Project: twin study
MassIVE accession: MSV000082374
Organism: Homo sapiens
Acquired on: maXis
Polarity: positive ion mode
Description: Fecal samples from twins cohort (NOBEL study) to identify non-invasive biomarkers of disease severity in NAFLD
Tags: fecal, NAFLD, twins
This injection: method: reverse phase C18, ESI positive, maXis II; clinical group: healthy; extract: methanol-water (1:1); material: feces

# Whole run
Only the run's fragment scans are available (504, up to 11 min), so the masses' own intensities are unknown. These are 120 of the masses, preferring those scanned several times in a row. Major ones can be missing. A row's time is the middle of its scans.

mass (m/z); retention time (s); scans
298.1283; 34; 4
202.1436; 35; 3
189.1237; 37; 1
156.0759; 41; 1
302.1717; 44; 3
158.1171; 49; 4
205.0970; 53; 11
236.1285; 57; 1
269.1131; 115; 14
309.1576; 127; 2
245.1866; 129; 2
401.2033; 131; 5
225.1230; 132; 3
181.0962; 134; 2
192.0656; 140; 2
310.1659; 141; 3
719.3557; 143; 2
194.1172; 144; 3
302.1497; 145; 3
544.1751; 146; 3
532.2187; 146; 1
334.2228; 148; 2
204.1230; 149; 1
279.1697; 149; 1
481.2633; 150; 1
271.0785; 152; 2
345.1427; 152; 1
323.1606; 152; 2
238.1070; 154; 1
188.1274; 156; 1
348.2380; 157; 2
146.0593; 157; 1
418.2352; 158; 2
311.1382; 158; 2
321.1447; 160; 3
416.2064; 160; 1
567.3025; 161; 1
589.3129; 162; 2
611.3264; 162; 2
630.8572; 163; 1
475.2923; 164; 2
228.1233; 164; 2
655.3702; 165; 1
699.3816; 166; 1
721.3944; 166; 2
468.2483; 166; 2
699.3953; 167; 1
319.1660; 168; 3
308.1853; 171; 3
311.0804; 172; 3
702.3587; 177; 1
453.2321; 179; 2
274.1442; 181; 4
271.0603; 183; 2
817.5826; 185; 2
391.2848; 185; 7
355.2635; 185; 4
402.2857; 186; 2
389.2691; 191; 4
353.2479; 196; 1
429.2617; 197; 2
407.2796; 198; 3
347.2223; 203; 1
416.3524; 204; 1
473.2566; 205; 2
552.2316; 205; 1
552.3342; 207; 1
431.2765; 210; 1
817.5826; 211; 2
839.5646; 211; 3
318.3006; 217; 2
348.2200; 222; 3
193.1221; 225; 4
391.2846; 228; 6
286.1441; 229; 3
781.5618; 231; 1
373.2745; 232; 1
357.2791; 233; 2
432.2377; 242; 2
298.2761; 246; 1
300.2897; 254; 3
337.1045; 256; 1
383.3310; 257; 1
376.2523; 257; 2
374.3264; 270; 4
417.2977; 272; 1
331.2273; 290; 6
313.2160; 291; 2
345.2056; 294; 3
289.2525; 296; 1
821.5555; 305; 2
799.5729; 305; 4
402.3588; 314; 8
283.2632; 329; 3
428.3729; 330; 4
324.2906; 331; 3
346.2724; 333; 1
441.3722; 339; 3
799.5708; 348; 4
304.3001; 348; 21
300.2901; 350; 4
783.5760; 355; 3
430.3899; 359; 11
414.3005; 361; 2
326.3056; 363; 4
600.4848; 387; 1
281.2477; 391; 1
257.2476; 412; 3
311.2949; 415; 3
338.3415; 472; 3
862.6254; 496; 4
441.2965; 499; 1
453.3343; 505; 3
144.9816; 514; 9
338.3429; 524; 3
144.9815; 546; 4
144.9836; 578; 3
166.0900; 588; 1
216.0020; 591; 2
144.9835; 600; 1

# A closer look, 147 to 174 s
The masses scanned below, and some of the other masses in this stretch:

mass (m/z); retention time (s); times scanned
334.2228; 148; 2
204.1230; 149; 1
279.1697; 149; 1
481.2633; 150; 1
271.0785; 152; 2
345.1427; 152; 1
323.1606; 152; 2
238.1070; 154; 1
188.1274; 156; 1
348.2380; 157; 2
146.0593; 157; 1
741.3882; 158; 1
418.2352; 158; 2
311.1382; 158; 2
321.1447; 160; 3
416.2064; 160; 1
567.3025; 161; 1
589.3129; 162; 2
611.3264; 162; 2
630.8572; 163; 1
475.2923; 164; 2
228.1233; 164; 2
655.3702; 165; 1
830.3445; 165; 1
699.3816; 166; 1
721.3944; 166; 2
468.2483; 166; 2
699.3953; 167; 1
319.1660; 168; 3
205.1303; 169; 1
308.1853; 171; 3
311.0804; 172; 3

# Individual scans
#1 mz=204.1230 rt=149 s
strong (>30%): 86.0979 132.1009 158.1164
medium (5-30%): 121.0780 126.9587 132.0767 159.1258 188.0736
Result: The ion is C9H18NO4+.
Fragment ions: 158.1164: C8H16NO2+; 132.1009: C6H14NO2+

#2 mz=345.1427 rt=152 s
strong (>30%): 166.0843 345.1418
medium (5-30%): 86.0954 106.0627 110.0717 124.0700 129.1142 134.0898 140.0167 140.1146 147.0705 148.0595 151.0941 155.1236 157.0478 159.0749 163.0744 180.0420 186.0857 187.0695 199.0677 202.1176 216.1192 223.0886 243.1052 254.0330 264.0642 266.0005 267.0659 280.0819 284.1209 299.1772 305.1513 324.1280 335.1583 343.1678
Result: Tentative composition C16H22N2NaO5+. This ion alone may not settle the call.
Fragment ions: 345.1418: C16H22N2NaO5+ (precursor); 199.0677: C6H12N2NaO4+; 180.0420: C10H7NNaO+; 163.0744: C10H11O2+; 159.0749: C6H11N2O3+; 157.0478: C7H9O4+; 148.0595: C5H10NO4+; 106.0627: C5H9NNa+; 86.0954: C5H12N+

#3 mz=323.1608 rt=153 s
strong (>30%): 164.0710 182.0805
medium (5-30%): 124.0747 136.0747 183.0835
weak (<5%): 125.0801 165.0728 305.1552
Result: Tentative composition C16H23N2O5+.
Fragment ions: 182.0805: C9H12NO3+; 164.0710: C9H10NO2+; 136.0747: C8H10NO+; 124.0747: C7H10NO+

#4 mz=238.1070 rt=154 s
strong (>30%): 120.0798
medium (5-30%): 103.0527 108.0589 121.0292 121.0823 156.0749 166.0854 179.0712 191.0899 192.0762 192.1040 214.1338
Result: Likely formula C12H15NO4 ([M+H]+, ion C12H16NO4+). A better scan would help confirm this.
Possible structures for C12H15NO4 [M+H]+ (probability): 0.25 N-lactoyl-phenylalanine, CC(O)C(=O)NC(Cc1ccccc1)C(=O)O; 0.75 none of these
Fragment ions: 192.0762: C11H12O3+•; 166.0854: C9H12NO2+; 120.0798: C8H10N+; 103.0527: C8H7+

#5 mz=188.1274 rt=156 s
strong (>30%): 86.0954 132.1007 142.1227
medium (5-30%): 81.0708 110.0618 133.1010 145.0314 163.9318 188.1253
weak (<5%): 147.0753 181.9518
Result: Likely formula C9H17NO3 ([M+H]+, ion C9H18NO3+). Class: Carboxylic acids and derivatives.
Possible structures for C9H17NO3 [M+H]+ (probability): 0.21 4-methyl-2-(propanoylamino)pentanoic acid, CCC(=O)NC(CC(C)C)C(=O)O; 0.79 none of these
Fragment ions: 188.1253: C9H18NO3+ (precursor); 142.1227: C8H16NO+; 132.1007: C6H14NO2+; 86.0954: C5H12N+

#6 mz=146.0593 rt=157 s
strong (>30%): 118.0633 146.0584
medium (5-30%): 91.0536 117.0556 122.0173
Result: The ion is C9H8NO+.
Fragment ions: 146.0584: C9H8NO+ (precursor); 118.0633: C8H8N+; 117.0556: C8H7N+•; 91.0536: C7H7+

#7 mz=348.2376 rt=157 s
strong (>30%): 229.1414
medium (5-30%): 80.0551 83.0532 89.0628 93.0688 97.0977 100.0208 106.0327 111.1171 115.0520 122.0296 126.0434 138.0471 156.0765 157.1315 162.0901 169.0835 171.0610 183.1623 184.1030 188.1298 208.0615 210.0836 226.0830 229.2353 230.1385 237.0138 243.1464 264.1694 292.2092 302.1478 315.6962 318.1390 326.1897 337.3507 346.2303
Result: Formula candidates: C17H34NO6+, score 0.10. By mass alone: 111.1171 C8H15+.

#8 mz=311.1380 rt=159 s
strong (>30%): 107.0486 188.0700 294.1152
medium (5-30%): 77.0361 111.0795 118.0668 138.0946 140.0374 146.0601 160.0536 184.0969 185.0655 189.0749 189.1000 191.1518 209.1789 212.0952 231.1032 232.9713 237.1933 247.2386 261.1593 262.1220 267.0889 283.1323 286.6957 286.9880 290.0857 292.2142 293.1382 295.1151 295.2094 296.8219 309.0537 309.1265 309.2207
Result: Likely formula C18H18N2O3 ([M+H]+, ion C18H19N2O3+).
Possible structures for C18H18N2O3 [M+H]+ (probability): 0.19 O=C(O)C(Cc1c[nH]c2ccccc12)NCc1ccc(O)cc1; 0.81 none of these
Fragment ions: 189.1000: C11H13N2O+; 188.0700: C11H10NO2+; 184.0969: C9H14NO3+; 146.0601: C9H8NO+; 111.0795: C7H11O+; 107.0486: C7H7O+

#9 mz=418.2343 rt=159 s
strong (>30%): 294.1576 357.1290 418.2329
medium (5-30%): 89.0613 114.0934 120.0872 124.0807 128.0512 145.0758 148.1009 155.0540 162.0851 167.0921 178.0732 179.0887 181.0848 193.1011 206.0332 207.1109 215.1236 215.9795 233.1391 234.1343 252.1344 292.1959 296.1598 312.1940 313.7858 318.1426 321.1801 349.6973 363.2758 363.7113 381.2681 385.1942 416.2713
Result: Tentative composition C22H32N3O5+. A better scan would help confirm this.
Fragment ions: 418.2329: C22H32N3O5+ (precursor); 321.1801: C17H25N2O4+; 318.1426: C16H20N3O4+; 312.1940: C20H26NO2+; 294.1576: C15H22N2O4+•; 234.1343: C13H18N2O2+•; 233.1391: C14H19NO2+•; 207.1109: C11H15N2O2+; 193.1011: C15H13+; 181.0848: C10H13O3+; 178.0732: C9H10N2O2+•; 167.0921: C9H13NO2+•; 145.0758: C9H9N2+

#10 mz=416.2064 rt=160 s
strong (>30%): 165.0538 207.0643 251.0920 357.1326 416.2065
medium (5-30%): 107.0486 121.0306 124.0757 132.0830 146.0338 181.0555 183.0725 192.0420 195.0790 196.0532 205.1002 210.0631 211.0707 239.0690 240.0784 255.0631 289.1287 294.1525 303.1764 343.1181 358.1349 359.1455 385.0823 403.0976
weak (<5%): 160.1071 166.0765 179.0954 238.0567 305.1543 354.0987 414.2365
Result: Tentative composition C23H30NO6+. A better scan would help confirm this.
Fragment ions: 416.2065: C23H30NO6+ (precursor); 359.1455: C20H23O6+; 357.1326: C20H21O6+; 343.1181: C19H19O6+; 305.1543: C21H21O2+; 289.1287: C16H19NO4+•; 255.0631: C15H11O4+; 251.0920: C13H15O5+; 239.0690: C15H11O3+; 207.0643: C11H11O4+; 205.1002: C16H13+; 195.0790: C14H11O+; 165.0538: C9H9O3+; 124.0757: C7H10NO+; 107.0486: C7H7O+

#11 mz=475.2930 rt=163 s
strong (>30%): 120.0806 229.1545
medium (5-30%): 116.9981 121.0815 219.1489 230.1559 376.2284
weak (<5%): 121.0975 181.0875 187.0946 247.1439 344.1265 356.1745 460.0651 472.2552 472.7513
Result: Likely formula C25H38N4O5 ([M+H]+, ion C25H39N4O5+).
Possible structures for C25H38N4O5 [M+H]+ (probability): 0.12 CCC(C)C(NC(=O)C1CCCN1C(=O)C(Cc1ccccc1)NC(=O)C(N)C(C)C)C(=O)O (in silico); 0.05 CC(C)CC(NC(=O)C1CCCN1C(=O)C(Cc1ccccc1)NC(=O)C(N)C(C)C)C(=O)O (in silico); 0.83 none of these
Fragment ions: 247.1439: C14H19N2O2+; 229.1545: C11H21N2O3+; 219.1489: C13H19N2O+; 120.0806: C8H10N+

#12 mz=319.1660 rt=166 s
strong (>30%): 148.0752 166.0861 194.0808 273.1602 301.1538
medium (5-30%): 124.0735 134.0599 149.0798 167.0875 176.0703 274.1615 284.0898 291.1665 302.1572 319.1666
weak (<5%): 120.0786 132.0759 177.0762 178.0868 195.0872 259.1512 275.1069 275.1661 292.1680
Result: Likely formula C17H22N2O4 ([M+H]+, ion C17H23N2O4+).
Fragment ions: 319.1666: C17H23N2O4+ (precursor); 301.1538: C17H21N2O3+; 273.1602: C16H21N2O2+; 194.0808: C10H12NO3+; 176.0703: C10H10NO2+; 166.0861: C9H12NO2+; 148.0752: C9H10NO+; 134.0599: C8H8NO+

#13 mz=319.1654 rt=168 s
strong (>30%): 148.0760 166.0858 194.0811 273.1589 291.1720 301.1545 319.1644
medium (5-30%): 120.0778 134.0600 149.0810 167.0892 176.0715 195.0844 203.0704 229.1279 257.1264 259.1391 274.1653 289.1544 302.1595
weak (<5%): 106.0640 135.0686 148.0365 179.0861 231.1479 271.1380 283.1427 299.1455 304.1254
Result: Likely formula C17H22N2O4 ([M+H]+, ion C17H23N2O4+).
Fragment ions: 319.1644: C17H23N2O4+ (precursor); 301.1545: C17H21N2O3+; 289.1544: C16H21N2O3+; 273.1589: C16H21N2O2+; 257.1264: C15H17N2O2+; 231.1479: C14H19N2O+; 203.0704: C12H11O3+; 194.0811: C10H12NO3+; 166.0858: C9H12NO2+; 148.0760: C9H10NO+; 134.0600: C8H8NO+

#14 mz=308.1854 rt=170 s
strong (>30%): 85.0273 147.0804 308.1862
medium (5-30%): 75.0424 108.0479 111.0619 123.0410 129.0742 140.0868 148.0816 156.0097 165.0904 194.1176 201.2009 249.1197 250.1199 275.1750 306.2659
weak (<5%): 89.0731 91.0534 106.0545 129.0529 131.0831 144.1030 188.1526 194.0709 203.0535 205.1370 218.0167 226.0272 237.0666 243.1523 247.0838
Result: The ion is C17H26NO4+. Class: Fatty Acyls.
Fragment ions: 308.1862: C17H26NO4+ (precursor); 250.1199: C14H18O4+•; 194.1176: C11H16NO2+; 165.0904: C10H13O2+; 147.0804: C10H11O+; 129.0529: C6H9O3+; 91.0534: C7H7+; 85.0273: C4H5O2+

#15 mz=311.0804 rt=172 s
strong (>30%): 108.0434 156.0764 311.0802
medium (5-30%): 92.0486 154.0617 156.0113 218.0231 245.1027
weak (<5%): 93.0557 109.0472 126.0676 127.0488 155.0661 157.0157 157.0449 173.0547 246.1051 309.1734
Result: Level 2: Sulfadimethoxine | C12H14N4O4S | [M+H]+ | COc1cc(NS(=O)(=O)c2ccc(N)cc2)nc(OC)n1 The isomer Sulfadoxine (COc1ncnc(NS(=O)(=O)c2ccc(N)cc2)c1OC) fits about as well.
Fragment ions: 311.0802: C12H15N4O4S+ (precursor); 245.1027: C12H13N4O2+; 218.0231: C6H8N3O4S+; 173.0547: C6H9N2O4+; 156.0764: C6H10N3O2+; 156.0113: C6H6NO2S+; 127.0488: C5H7N2O2+; 108.0434: C6H6NO+; 92.0486: C6H6N+

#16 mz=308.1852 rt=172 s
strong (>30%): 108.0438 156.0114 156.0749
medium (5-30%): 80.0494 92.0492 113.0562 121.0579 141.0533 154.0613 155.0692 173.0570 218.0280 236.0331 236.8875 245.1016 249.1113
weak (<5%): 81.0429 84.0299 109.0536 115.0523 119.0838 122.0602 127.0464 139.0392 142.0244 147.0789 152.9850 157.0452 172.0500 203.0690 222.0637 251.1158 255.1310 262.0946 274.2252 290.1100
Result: Tentative composition C17H26NO4+. A better scan would help confirm this. Some main peaks are unassigned, so the spectrum may be mixed.

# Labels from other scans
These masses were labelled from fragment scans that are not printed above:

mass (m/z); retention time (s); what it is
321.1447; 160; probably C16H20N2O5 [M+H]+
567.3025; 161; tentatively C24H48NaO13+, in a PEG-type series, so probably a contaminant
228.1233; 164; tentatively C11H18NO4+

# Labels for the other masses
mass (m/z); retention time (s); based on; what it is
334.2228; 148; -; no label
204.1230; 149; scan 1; C9H18NO4+
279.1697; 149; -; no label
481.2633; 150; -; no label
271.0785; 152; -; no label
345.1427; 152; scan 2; tentatively C16H22N2NaO5+
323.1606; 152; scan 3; tentatively C16H23N2O5+
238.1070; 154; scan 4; probably C12H15NO4 [M+H]+
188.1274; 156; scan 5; probably C9H17NO3 [M+H]+
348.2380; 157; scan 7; no label
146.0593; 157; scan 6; C9H8NO+
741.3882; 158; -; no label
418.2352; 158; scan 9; tentatively C22H32N3O5+
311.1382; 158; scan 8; probably C18H18N2O3 [M+H]+
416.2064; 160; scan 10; tentatively C23H30NO6+
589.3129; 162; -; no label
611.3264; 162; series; probably a PEG-type polymer or detergent, in a series 44.026 Da apart in neutral mass
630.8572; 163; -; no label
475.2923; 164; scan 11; probably C25H38N4O5 [M+H]+
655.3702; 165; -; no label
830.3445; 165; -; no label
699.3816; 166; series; probably a PEG-type polymer or detergent, in a series 44.026 Da apart in neutral mass
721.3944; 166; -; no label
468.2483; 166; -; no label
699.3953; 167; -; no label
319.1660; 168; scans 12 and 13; probably C17H22N2O4 [M+H]+
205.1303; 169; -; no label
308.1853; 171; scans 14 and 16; C17H26NO4+
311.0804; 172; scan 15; putatively Sulfadimethoxine or an isomer, C12H14N4O4S [M+H]+, often an added standard